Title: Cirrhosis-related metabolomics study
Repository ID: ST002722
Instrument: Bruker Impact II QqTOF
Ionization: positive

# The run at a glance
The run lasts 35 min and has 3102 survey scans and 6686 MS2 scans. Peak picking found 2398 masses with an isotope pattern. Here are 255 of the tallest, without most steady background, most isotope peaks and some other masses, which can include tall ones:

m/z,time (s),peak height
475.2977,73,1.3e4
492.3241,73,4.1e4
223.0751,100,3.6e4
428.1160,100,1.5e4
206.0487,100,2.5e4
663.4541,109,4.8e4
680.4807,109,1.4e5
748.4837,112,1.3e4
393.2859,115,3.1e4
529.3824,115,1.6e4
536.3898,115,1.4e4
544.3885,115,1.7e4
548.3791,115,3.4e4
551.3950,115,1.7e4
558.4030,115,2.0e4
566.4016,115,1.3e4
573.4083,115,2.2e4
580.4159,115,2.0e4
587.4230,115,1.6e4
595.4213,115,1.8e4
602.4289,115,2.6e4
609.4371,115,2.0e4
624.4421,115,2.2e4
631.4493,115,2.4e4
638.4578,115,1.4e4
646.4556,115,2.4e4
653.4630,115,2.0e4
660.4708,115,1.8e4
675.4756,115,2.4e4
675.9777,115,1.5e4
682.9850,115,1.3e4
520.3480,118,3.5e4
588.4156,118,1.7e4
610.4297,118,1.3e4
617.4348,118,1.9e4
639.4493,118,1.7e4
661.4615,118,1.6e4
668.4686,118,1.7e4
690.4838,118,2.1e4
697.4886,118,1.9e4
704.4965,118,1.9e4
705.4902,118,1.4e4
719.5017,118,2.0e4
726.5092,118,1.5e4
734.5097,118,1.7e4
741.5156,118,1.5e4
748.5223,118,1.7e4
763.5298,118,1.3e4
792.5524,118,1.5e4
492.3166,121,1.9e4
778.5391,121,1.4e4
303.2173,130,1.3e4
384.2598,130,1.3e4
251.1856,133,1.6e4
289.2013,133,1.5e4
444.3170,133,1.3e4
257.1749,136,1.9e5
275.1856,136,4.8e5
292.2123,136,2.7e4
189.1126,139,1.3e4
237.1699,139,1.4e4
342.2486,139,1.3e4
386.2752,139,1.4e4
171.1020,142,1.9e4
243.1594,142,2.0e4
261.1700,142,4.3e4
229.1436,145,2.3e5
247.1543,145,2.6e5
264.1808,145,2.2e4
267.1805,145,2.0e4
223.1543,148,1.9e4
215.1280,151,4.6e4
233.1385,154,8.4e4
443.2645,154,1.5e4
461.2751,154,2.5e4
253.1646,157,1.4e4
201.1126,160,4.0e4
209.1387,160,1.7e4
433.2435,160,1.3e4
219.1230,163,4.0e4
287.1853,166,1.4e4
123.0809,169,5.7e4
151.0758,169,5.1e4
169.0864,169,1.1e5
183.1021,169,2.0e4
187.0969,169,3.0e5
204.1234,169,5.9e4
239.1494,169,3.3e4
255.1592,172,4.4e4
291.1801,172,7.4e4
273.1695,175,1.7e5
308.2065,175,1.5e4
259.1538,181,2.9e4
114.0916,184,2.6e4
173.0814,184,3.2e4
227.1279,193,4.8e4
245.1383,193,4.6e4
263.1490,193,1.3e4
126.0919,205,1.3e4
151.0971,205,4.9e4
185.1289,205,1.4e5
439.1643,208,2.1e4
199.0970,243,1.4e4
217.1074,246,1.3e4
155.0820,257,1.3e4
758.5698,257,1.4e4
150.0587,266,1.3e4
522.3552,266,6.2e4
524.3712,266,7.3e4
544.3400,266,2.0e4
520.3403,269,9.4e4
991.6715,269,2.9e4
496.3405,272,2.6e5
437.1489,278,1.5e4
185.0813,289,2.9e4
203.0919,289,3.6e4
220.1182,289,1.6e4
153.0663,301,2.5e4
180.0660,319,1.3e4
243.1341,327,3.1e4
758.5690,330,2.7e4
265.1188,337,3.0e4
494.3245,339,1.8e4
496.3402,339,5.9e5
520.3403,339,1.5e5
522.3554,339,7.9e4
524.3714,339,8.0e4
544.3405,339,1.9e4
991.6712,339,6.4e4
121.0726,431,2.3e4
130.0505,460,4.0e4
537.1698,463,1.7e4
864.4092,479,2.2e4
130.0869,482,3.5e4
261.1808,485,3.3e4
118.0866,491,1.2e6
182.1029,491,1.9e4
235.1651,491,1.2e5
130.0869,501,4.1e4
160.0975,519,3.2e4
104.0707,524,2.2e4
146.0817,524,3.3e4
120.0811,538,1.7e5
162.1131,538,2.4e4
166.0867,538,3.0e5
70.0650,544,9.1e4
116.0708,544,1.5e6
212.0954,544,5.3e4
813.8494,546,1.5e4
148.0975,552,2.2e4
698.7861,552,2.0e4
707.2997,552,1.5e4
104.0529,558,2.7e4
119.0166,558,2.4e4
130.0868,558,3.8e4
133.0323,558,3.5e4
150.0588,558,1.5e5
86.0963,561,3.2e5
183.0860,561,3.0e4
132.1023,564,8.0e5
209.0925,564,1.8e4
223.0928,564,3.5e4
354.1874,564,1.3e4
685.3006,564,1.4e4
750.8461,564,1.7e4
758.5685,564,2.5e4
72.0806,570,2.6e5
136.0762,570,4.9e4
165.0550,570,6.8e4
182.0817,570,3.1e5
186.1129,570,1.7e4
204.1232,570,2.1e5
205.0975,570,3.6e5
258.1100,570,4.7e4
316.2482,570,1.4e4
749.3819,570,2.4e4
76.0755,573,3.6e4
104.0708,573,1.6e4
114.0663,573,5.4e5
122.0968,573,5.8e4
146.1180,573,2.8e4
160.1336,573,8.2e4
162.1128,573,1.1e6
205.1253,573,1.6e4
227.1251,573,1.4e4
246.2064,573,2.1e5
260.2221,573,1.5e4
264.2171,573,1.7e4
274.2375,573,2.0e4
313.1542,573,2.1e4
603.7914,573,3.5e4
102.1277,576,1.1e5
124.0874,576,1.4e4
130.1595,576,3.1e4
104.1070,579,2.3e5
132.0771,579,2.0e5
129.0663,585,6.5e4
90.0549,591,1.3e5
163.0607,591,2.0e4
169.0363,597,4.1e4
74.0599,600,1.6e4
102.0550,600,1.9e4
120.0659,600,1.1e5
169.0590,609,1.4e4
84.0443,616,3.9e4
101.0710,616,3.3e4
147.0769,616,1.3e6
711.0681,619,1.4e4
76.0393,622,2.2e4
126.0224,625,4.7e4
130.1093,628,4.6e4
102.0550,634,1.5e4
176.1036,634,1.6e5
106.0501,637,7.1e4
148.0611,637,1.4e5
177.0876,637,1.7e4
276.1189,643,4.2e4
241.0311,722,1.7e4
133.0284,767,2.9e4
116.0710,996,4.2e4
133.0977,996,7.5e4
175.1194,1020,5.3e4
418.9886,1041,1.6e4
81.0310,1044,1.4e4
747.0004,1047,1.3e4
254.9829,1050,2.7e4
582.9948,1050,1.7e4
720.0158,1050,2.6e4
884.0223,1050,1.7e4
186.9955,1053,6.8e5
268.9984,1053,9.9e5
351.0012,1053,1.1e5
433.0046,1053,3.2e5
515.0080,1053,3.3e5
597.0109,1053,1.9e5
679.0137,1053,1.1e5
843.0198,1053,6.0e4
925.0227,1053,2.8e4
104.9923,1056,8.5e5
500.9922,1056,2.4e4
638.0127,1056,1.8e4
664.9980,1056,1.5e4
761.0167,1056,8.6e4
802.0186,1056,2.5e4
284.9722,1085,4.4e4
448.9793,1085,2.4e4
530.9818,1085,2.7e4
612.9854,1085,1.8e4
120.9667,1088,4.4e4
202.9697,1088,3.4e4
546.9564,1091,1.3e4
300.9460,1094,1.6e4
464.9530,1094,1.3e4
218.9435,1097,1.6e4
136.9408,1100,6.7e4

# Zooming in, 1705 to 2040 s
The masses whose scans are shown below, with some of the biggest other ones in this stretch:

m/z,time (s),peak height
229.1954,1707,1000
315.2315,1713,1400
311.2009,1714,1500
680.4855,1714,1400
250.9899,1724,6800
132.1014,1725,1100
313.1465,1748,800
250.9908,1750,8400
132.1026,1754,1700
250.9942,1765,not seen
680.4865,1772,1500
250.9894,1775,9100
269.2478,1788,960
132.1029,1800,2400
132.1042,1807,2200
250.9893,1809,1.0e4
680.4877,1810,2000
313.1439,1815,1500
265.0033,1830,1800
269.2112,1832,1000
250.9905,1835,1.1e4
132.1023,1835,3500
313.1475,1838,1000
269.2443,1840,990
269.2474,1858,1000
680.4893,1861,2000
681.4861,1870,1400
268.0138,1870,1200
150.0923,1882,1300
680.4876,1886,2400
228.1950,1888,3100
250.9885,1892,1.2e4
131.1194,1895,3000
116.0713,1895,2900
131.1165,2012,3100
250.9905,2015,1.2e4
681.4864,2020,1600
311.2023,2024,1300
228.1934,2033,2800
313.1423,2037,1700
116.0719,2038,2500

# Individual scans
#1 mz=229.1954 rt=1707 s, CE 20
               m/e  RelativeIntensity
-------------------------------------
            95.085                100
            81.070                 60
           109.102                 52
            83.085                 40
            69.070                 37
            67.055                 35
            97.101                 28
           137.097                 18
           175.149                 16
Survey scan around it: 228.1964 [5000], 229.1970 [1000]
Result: Ion formula C17H25+; adduct and structure open.
Peak formulas, by exact mass:
67.055 C5H7+
69.070 C5H9+
81.070 C6H9+
83.085 C6H11+
95.085 C7H11+
97.101 C7H13+
109.102 C8H13+
175.149 C13H19+ (C4H6 lost)

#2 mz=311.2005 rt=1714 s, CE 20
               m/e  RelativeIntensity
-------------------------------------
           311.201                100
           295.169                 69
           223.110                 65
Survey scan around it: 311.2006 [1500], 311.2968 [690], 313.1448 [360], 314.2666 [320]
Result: Ion formula C21H27O2+; adduct and structure open. This scan alone may not settle the call.
Peak formulas, by exact mass:
295.169 C20H23O2+ (CH4 lost)
311.201 precursor

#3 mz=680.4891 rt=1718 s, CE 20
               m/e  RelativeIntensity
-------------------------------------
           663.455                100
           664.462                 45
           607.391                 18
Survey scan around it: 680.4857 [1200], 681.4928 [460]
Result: Tentatively Tris(2,4-di-tert-butylphenyl)phosphate, CC(C)(C)c1ccc(OP(=O)(Oc2ccc(C(C)(C)C)cc2C(C)(C)C)Oc2ccc(C(C)(C)C)cc2C(C)(C)C)c(C(C)(C)C)c1 (C42H63O4P, [M+NH4]+).
Peak formulas, by exact mass:
607.391 C38H56O4P+ (C4H11N lost)
663.455 C42H64O4P+ (NH3 lost)
Possible structures for C42H63O4P [M+NH4]+ (probability):
Tris(2,4-di-tert-butylphenyl)phosphate, CC(C)(C)c1ccc(OP(=O)(Oc2ccc(C(C)(C)C)cc2C(C)(C)C)Oc2ccc(C(C)(C)C)cc2C(C)(C)C)c(C(C)(C)C)c1: 0.51
other: 0.49

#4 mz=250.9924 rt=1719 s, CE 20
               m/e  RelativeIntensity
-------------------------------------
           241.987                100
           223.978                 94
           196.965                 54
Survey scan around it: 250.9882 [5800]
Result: Reads as inorganic or metal-containing ion. This scan alone may not settle the call.

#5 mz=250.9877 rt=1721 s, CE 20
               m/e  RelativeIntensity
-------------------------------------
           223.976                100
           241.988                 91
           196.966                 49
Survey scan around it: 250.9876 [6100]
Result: Reads as inorganic or metal-containing ion. This scan alone may not settle the call.

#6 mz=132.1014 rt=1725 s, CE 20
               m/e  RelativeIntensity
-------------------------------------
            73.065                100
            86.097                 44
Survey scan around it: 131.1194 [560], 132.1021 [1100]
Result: Ion C6H14NO2+, likely [M+H]+ of C6H13NO2; structure open.
Peak formulas, by exact mass:
73.065 C4H9O+ (C2H5NO lost)
86.097 C5H12N+ (CH2O2 lost)

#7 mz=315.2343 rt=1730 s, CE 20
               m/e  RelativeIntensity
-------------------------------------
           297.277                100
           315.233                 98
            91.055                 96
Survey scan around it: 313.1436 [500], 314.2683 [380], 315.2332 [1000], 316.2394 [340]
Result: Best ion formula, uncertain: C21H31O2+. This scan alone may not settle the call.

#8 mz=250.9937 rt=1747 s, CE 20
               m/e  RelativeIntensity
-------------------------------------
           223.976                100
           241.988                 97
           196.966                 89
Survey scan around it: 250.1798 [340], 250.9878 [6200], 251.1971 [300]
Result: Reads as inorganic or metal-containing ion. This scan alone may not settle the call.

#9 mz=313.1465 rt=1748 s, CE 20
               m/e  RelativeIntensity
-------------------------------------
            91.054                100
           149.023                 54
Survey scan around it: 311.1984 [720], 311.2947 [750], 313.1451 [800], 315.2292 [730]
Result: [M+H]+ of C19H20O4: Benzyl butyl phthalate, CCCCOC(=O)c1ccccc1C(=O)OCc1ccccc1, or an isomer much like it. Likely class: Benzene and substituted derivatives.
Peak formulas, by exact mass:
91.054 C7H7+
149.023 C8H5O3+
Possible structures for C19H20O4 [M+H]+ (probability):
Benzyl butyl phthalate, CCCCOC(=O)c1ccccc1C(=O)OCc1ccccc1: 0.43
other: 0.57

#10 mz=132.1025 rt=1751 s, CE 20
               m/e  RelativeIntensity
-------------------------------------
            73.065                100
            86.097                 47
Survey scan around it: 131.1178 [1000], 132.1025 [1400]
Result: Ion C6H14NO2+, likely [M+H]+ of C6H13NO2; structure open. This scan alone may not settle the call.
Peak formulas, by exact mass:
73.065 C4H9O+ (C2H5NO lost)
86.097 C5H12N+ (CH2O2 lost)

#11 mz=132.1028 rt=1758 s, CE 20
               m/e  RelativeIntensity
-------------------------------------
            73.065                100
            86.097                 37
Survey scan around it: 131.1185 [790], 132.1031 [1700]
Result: Ion C6H14NO2+, likely [M+H]+ of C6H13NO2; structure open. This scan alone may not settle the call.
Peak formulas, by exact mass:
73.065 C4H9O+ (C2H5NO lost)
86.097 C5H12N+ (CH2O2 lost)

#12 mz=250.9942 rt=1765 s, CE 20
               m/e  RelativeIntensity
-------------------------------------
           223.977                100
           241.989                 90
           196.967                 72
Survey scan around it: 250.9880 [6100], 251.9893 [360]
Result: Reads as inorganic or metal-containing ion. This scan alone may not settle the call.

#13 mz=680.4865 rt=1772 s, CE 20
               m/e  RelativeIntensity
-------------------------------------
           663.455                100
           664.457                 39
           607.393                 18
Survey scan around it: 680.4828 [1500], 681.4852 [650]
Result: Best ion formula, uncertain: C42H67NO4P+.
Peak formulas, by exact mass:
607.393 C38H56O4P+ (C4H11N lost)
663.455 C42H64O4P+ (NH3 lost)

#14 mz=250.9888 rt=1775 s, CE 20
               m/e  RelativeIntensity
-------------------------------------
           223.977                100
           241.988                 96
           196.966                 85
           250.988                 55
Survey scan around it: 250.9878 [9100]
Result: Reads as inorganic or metal-containing ion.

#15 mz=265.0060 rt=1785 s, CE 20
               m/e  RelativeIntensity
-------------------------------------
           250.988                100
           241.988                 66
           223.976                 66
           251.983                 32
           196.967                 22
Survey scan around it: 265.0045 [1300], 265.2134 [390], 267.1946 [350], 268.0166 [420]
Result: Reads as inorganic or metal-containing ion.

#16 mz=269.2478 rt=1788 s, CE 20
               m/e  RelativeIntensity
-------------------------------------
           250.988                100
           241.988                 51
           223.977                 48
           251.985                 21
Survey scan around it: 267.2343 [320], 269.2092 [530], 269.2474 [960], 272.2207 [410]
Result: Reads as inorganic or metal-containing ion.

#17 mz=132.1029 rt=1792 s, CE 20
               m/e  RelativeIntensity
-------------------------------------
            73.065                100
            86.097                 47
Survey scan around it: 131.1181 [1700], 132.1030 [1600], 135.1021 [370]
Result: Ion C6H14NO2+, likely [M+H]+ of C6H13NO2; structure open. This scan alone may not settle the call.
Peak formulas, by exact mass:
73.065 C4H9O+ (C2H5NO lost)
86.097 C5H12N+ (CH2O2 lost)

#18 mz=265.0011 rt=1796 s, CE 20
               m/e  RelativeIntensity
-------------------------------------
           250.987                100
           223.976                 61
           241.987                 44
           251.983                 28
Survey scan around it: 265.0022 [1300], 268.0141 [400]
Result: Reads as inorganic or metal-containing ion.

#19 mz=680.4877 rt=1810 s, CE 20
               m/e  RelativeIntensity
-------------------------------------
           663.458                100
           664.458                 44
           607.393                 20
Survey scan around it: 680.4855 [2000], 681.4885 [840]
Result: Tentatively Tris(2,4-di-tert-butylphenyl)phosphate, CC(C)(C)c1ccc(OP(=O)(Oc2ccc(C(C)(C)C)cc2C(C)(C)C)Oc2ccc(C(C)(C)C)cc2C(C)(C)C)c(C(C)(C)C)c1 (C42H63O4P, [M+NH4]+).
Peak formulas, by exact mass:
607.393 C38H56O4P+ (C4H11N lost)
663.458 C42H64O4P+ (NH3 lost)
Possible structures for C42H63O4P [M+NH4]+ (probability):
Tris(2,4-di-tert-butylphenyl)phosphate, CC(C)(C)c1ccc(OP(=O)(Oc2ccc(C(C)(C)C)cc2C(C)(C)C)Oc2ccc(C(C)(C)C)cc2C(C)(C)C)c(C(C)(C)C)c1: 0.51
other: 0.49

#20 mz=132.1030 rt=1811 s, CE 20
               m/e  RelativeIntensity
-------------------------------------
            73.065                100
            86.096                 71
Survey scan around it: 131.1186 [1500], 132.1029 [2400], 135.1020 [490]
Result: Ion formula C6H14NO2+; adduct and structure open. This scan alone may not settle the call.
Peak formulas, by exact mass:
73.065 C4H9O+ (C2H5NO lost)
86.096 C5H12N+ (CH2O2 lost)
Possible structures for C6H13NO2 [M+H]+ (probability):
Isoleucine, CCC(C)C(N)C(=O)O: 0.08
Leucine, CC(C)CC(N)C(=O)O: 0.07
2-hydroxy-3,3-dimethylbutanamide, CC(C)(C)C(O)C(N)=O (in silico): 0.04
other: 0.81

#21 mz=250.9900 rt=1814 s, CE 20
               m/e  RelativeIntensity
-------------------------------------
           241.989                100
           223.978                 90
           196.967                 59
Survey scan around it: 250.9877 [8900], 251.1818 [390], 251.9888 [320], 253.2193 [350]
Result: Reads as inorganic or metal-containing ion.

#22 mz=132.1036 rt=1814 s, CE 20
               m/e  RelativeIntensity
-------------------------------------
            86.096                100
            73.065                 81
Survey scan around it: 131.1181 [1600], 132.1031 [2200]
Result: Ion formula C6H14NO2+; adduct and structure open. This scan alone may not settle the call.
Peak formulas, by exact mass:
73.065 C4H9O+ (C2H5NO lost)
86.096 C5H12N+ (CH2O2 lost)
Possible structures for C6H13NO2 [M+H]+ (probability):
Isoleucine, CCC(C)C(N)C(=O)O: 0.08
Leucine, CC(C)CC(N)C(=O)O: 0.07
2-hydroxy-3,3-dimethylbutanamide, CC(C)(C)C(O)C(N)=O (in silico): 0.04
other: 0.81

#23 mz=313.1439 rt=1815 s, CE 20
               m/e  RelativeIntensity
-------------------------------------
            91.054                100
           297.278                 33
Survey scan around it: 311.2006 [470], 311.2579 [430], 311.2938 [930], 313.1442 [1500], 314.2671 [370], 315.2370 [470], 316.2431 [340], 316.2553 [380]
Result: Likely Benzyl butyl phthalate, CCCCOC(=O)c1ccccc1C(=O)OCc1ccccc1 or a close isomer (C19H20O4, [M+H]+). Likely class: Benzene and substituted derivatives. This scan alone may not settle the call.
Peak formulas, by exact mass:
91.054 C7H7+

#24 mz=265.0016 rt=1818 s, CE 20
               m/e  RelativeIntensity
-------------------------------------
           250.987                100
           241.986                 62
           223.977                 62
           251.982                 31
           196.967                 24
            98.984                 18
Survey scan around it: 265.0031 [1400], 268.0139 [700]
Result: Reads as inorganic or metal-containing ion.

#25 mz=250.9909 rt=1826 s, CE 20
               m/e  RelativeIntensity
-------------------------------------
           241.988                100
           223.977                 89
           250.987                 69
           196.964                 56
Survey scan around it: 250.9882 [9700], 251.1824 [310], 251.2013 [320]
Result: Reads as inorganic or metal-containing ion.

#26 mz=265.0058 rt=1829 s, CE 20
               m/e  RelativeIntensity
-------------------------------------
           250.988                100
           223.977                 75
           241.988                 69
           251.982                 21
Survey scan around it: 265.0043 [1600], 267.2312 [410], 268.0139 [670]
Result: Reads as inorganic or metal-containing ion.

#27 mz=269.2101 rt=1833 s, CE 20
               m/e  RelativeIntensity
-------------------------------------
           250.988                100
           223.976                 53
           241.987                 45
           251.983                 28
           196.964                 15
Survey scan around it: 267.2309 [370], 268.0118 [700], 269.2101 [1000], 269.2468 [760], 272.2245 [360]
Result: Reads as inorganic or metal-containing ion.

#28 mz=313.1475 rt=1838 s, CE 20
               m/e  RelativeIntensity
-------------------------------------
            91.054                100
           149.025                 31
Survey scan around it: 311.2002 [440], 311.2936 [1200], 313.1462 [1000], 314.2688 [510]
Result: [M+H]+ of C19H20O4: Benzyl butyl phthalate, CCCCOC(=O)c1ccccc1C(=O)OCc1ccccc1, or an isomer much like it. Likely class: Benzene and substituted derivatives.
Peak formulas, by exact mass:
91.054 C7H7+
Possible structures for C19H20O4 [M+H]+ (probability):
Benzyl butyl phthalate, CCCCOC(=O)c1ccccc1C(=O)OCc1ccccc1: 0.43
other: 0.57

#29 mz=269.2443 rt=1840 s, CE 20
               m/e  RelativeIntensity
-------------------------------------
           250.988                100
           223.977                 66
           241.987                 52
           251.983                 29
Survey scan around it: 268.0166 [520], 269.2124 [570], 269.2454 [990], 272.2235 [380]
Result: Reads as inorganic or metal-containing ion.

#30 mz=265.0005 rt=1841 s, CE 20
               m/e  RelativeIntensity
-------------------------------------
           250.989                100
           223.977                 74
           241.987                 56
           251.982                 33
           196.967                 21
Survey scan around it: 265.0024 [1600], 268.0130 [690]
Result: Reads as inorganic or metal-containing ion.

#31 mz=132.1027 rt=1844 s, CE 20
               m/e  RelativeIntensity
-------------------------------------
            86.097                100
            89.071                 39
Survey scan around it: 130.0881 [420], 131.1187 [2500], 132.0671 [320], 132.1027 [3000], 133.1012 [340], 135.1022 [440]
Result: Ion C6H14NO2+, likely [M+H]+ of C6H13NO2; structure open. Likely class: Carboxylic acids and derivatives.
Peak formulas, by exact mass:
86.097 C5H12N+ (CH2O2 lost)
Possible structures for C6H13NO2 [M+H]+ (probability):
Leucine, CC(C)CC(N)C(=O)O: 0.14
Isoleucine, CCC(C)C(N)C(=O)O: 0.08
other: 0.78

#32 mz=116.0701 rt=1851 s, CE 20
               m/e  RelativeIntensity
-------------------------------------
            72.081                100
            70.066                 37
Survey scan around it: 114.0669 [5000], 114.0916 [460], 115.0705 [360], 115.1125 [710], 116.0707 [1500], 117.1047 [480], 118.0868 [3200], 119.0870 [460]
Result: Ion C5H10NO2+, likely [M+H]+ of C5H9NO2; structure open.
Peak formulas, by exact mass:
70.066 C4H8N+ (CH2O2 lost)
72.081 C4H10N+ (CO2 lost)
Possible structures for C5H9NO2 [M+H]+ (probability):
Proline, O=C(O)C1CCCN1: 0.14
3,5-dimethyl-1,3-oxazolidin-2-one, CC1CN(C)C(=O)O1: 0.05
other: 0.81

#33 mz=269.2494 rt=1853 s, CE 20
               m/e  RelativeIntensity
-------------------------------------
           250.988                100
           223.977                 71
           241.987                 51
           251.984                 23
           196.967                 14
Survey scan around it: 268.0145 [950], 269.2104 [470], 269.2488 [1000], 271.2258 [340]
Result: Reads as inorganic or metal-containing ion.

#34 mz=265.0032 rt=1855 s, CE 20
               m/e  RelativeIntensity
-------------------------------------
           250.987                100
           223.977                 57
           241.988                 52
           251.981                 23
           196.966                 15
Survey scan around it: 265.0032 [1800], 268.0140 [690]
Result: Reads as inorganic or metal-containing ion.

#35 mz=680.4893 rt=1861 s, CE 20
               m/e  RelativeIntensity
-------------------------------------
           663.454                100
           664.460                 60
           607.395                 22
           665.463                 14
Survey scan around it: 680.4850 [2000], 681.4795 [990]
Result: Tentatively Tris(2,4-di-tert-butylphenyl)phosphate, CC(C)(C)c1ccc(OP(=O)(Oc2ccc(C(C)(C)C)cc2C(C)(C)C)Oc2ccc(C(C)(C)C)cc2C(C)(C)C)c(C(C)(C)C)c1 (C42H63O4P, [M+NH4]+).
Peak formulas, by exact mass:
607.395 C38H56O4P+ (C4H11N lost)
663.454 C42H64O4P+ (NH3 lost)
Possible structures for C42H63O4P [M+NH4]+ (probability):
Tris(2,4-di-tert-butylphenyl)phosphate, CC(C)(C)c1ccc(OP(=O)(Oc2ccc(C(C)(C)C)cc2C(C)(C)C)Oc2ccc(C(C)(C)C)cc2C(C)(C)C)c(C(C)(C)C)c1: 0.51
other: 0.49

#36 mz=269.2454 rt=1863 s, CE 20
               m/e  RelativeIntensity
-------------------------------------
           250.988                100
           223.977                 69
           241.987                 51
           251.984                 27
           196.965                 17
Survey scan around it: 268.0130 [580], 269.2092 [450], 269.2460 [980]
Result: Reads as inorganic or metal-containing ion.

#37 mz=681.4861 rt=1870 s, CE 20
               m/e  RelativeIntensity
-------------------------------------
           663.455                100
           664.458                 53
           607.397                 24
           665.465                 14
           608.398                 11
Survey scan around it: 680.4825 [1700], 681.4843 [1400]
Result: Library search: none. Candidate ion formulas, none certain: C41H65N2O6+, score 0.19. Precursor loses NH3 to 664.458.

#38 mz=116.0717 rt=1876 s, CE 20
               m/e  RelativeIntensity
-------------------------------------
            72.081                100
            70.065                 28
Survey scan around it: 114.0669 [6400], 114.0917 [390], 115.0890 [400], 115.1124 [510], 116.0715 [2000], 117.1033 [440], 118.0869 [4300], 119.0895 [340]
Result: Ion C5H10NO2+, likely [M+H]+ of C5H9NO2; structure open. This scan alone may not settle the call.
Peak formulas, by exact mass:
70.065 C4H8N+ (CH2O2 lost)
72.081 C4H10N+ (CO2 lost)
Possible structures for C5H9NO2 [M+H]+ (probability):
Proline, O=C(O)C1CCCN1: 0.26
3,5-dimethyl-1,3-oxazolidin-2-one, CC1CN(C)C(=O)O1: 0.05
other: 0.69

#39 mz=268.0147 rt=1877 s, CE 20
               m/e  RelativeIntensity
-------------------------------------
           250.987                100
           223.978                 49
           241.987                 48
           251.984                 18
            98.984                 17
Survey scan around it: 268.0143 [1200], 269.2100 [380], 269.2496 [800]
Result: Reads as inorganic or metal-containing ion.

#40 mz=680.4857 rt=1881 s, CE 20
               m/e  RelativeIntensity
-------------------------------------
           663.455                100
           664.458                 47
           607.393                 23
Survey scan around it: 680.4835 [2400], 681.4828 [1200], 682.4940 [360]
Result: Tentatively Tris(2,4-di-tert-butylphenyl)phosphate, CC(C)(C)c1ccc(OP(=O)(Oc2ccc(C(C)(C)C)cc2C(C)(C)C)Oc2ccc(C(C)(C)C)cc2C(C)(C)C)c(C(C)(C)C)c1 (C42H63O4P, [M+NH4]+).
Peak formulas, by exact mass:
607.393 C38H56O4P+ (C4H11N lost)
663.455 C42H64O4P+ (NH3 lost)
Possible structures for C42H63O4P [M+NH4]+ (probability):
Tris(2,4-di-tert-butylphenyl)phosphate, CC(C)(C)c1ccc(OP(=O)(Oc2ccc(C(C)(C)C)cc2C(C)(C)C)Oc2ccc(C(C)(C)C)cc2C(C)(C)C)c(C(C)(C)C)c1: 0.51
other: 0.49

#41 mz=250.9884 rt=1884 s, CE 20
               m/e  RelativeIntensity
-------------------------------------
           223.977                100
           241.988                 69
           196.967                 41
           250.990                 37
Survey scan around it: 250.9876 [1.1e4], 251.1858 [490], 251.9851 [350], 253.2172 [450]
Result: Reads as inorganic or metal-containing ion.

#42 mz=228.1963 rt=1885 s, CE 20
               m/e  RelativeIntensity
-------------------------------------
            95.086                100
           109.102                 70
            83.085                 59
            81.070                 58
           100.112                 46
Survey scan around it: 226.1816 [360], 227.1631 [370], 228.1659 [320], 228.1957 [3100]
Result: Ion C13H26NO2+, likely [M+H]+ of C13H25NO2; structure open.
Peak formulas, by exact mass:
81.070 C6H9+
83.085 C6H11+
95.086 C7H11+
100.112 C6H14N+
109.102 C8H13+

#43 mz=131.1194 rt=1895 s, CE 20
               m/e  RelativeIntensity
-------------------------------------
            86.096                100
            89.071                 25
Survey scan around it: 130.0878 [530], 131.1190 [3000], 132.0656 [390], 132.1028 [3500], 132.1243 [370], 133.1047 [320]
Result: Ion C6H15N2O+, likely [M+H]+ of C6H14N2O; structure open. This scan alone may not settle the call.
Peak formulas, by exact mass:
86.096 C5H12N+ (CH3NO lost)
89.071 C3H9N2O+ (C3H6 lost)
Possible structures for C6H14N2O [M+H]+ (probability):
2-(ethylamino)butanamide, CCNC(CC)C(N)=O: 0.07
2-[ethyl(methyl)amino]propanamide, CCN(C)C(C)C(N)=O: 0.06
isoleucinamide, CCC(C)C(N)C(N)=O: 0.06
CC(C)CC(N)C(N)=O: 0.04
other: 0.77

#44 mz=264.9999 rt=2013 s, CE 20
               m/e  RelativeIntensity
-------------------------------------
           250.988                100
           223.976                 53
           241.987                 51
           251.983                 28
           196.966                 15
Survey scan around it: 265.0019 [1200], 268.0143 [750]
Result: Reads as inorganic or metal-containing ion.

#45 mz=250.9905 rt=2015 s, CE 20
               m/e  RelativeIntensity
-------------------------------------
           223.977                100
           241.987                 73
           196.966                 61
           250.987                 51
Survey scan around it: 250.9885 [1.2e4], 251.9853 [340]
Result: Reads as inorganic or metal-containing ion.

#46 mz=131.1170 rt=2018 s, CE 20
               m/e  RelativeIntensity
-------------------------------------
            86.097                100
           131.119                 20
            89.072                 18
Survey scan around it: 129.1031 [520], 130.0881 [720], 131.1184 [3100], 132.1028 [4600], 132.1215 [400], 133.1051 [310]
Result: Ion C6H15N2O+, likely [M+H]+ of C6H14N2O; structure open. This scan alone may not settle the call.
Peak formulas, by exact mass:
86.097 C5H12N+ (CH3NO lost)
89.072 C3H9N2O+ (C3H6 lost)
131.119 precursor
Possible structures for C6H14N2O [M+H]+ (probability):
2-(ethylamino)butanamide, CCNC(CC)C(N)=O: 0.07
2-[ethyl(methyl)amino]propanamide, CCN(C)C(C)C(N)=O: 0.06
isoleucinamide, CCC(C)C(N)C(N)=O: 0.06
CC(C)CC(N)C(N)=O: 0.04
other: 0.77

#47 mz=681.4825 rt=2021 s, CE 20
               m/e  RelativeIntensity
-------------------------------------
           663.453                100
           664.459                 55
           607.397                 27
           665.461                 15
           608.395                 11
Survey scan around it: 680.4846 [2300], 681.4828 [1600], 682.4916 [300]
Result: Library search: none. Candidate ion formulas, none certain: C36H65N4O8+, score 0.20. Precursor loses NH3 to 664.459.

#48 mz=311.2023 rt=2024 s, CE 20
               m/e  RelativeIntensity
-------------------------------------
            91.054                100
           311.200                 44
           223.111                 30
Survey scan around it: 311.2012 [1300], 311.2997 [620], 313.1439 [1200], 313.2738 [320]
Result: Ion formula C21H27O2+; adduct and structure open.
Peak formulas, by exact mass:
91.054 C7H7+
223.111 C16H15O+ (C5H12O lost)
311.200 precursor

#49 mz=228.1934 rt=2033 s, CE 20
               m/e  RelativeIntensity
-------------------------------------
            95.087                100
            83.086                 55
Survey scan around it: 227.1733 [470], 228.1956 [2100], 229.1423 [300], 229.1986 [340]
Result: Ion formula C13H26NO2+; adduct and structure open.
Peak formulas, by exact mass:
83.086 C6H11+
95.087 C7H11+

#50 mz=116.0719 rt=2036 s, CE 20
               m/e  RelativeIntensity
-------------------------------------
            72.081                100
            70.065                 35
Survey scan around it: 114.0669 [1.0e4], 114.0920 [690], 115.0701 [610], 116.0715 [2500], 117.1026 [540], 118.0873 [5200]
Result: Tentatively Proline, O=C(O)C1CCCN1 (C5H9NO2, [M+H]+). This scan alone may not settle the call.
Peak formulas, by exact mass:
70.065 C4H8N+ (CH2O2 lost)
72.081 C4H10N+ (CO2 lost)
Possible structures for C5H9NO2 [M+H]+ (probability):
Proline, O=C(O)C1CCCN1: 0.61
Allylglycine, C=CCC(N)C(=O)O: 0.04
other: 0.35

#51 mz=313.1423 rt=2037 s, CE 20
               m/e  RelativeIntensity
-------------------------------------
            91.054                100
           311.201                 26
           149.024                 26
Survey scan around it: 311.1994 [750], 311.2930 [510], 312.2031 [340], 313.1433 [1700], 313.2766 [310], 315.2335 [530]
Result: Likely Benzyl butyl phthalate, CCCCOC(=O)c1ccccc1C(=O)OCc1ccccc1 or a close isomer (C19H20O4, [M+H]+). Likely class: Benzene and substituted derivatives. This scan alone may not settle the call.
Peak formulas, by exact mass:
91.054 C7H7+
149.024 C8H5O3+

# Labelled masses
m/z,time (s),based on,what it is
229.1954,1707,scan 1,C17H25+
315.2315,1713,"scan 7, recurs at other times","tentatively C21H31O2+ (perhaps background, or a peak's tail)"
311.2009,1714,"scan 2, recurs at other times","probably C21H27O2+ (perhaps background, or a peak's tail)"
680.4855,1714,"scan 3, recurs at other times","tentatively Tris(2,4-di-tert-butylphenyl)phosphate, C42H63O4P [M+NH4]+, usually a lab contaminant (perhaps background, or a peak's tail)"
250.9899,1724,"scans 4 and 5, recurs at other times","probably an inorganic or metal-containing ion (perhaps background, or a peak's tail)"
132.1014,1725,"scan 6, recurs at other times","probably C6H13NO2 [M+H]+ (perhaps background, or a peak's tail)"
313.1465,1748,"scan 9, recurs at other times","Benzyl butyl phthalate or an isomer, C19H20O4 [M+H]+, usually a lab contaminant (perhaps background, or a peak's tail)"
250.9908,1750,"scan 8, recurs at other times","probably an inorganic or metal-containing ion (perhaps background, or a peak's tail)"
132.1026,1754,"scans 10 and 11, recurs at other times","probably C6H13NO2 [M+H]+ (perhaps background, or a peak's tail)"
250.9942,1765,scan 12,"probably an inorganic or metal-containing ion (not in the survey scan, so doubtful)"
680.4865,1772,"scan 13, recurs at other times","tentatively C42H67NO4P+ (perhaps background, or a peak's tail)"
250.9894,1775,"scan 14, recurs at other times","probably an inorganic or metal-containing ion (perhaps background, or a peak's tail)"
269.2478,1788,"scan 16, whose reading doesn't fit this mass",unknown
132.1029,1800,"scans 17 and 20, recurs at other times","probably C6H13NO2 [M+H]+ (perhaps background, or a peak's tail)"
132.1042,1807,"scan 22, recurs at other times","probably C6H14NO2+ (perhaps background, or a peak's tail)"
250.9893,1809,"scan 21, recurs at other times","probably an inorganic or metal-containing ion (perhaps background, or a peak's tail)"
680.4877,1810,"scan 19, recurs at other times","tentatively Tris(2,4-di-tert-butylphenyl)phosphate, C42H63O4P [M+NH4]+, usually a lab contaminant (perhaps background, or a peak's tail)"
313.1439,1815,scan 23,"likely Benzyl butyl phthalate or an isomer, C19H20O4 [M+H]+, usually a lab contaminant"
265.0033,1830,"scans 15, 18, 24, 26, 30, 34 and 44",probably an inorganic or metal-containing ion
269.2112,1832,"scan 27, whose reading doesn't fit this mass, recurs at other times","unknown (perhaps background, or a peak's tail)"
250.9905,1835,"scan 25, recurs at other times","probably an inorganic or metal-containing ion (perhaps background, or a peak's tail)"
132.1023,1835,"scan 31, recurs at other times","probably C6H13NO2 [M+H]+ (perhaps background, or a peak's tail)"
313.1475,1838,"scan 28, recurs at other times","Benzyl butyl phthalate or an isomer, C19H20O4 [M+H]+, usually a lab contaminant (perhaps background, or a peak's tail)"
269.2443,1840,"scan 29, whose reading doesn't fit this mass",unknown
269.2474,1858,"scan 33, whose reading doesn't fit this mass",unknown
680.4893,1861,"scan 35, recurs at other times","tentatively Tris(2,4-di-tert-butylphenyl)phosphate, C42H63O4P [M+NH4]+, usually a lab contaminant (perhaps background, or a peak's tail)"
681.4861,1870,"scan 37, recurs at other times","unknown (perhaps background, or a peak's tail)"
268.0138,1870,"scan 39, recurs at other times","probably an inorganic or metal-containing ion (perhaps background, or a peak's tail)"
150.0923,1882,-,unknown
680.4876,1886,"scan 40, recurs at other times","tentatively Tris(2,4-di-tert-butylphenyl)phosphate, C42H63O4P [M+NH4]+, usually a lab contaminant (perhaps background, or a peak's tail)"
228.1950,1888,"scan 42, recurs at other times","probably C13H25NO2 [M+H]+ (perhaps background, or a peak's tail)"
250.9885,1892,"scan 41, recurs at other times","probably an inorganic or metal-containing ion (perhaps background, or a peak's tail)"
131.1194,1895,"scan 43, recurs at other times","probably C6H14N2O [M+H]+ (perhaps background, or a peak's tail)"
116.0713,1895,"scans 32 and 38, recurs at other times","probably C5H9NO2 [M+H]+ (perhaps background, or a peak's tail)"
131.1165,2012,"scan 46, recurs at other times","probably C6H14N2O [M+H]+ (perhaps background, or a peak's tail)"
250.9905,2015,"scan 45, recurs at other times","probably an inorganic or metal-containing ion (perhaps background, or a peak's tail)"
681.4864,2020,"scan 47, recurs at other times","unknown (perhaps background, or a peak's tail)"
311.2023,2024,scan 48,C21H27O2+
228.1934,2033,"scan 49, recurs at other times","C13H26NO2+ (perhaps background, or a peak's tail)"
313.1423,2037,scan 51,"likely Benzyl butyl phthalate or an isomer, C19H20O4 [M+H]+, usually a lab contaminant"
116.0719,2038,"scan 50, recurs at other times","tentatively Proline, C5H9NO2 [M+H]+ (perhaps background, or a peak's tail)"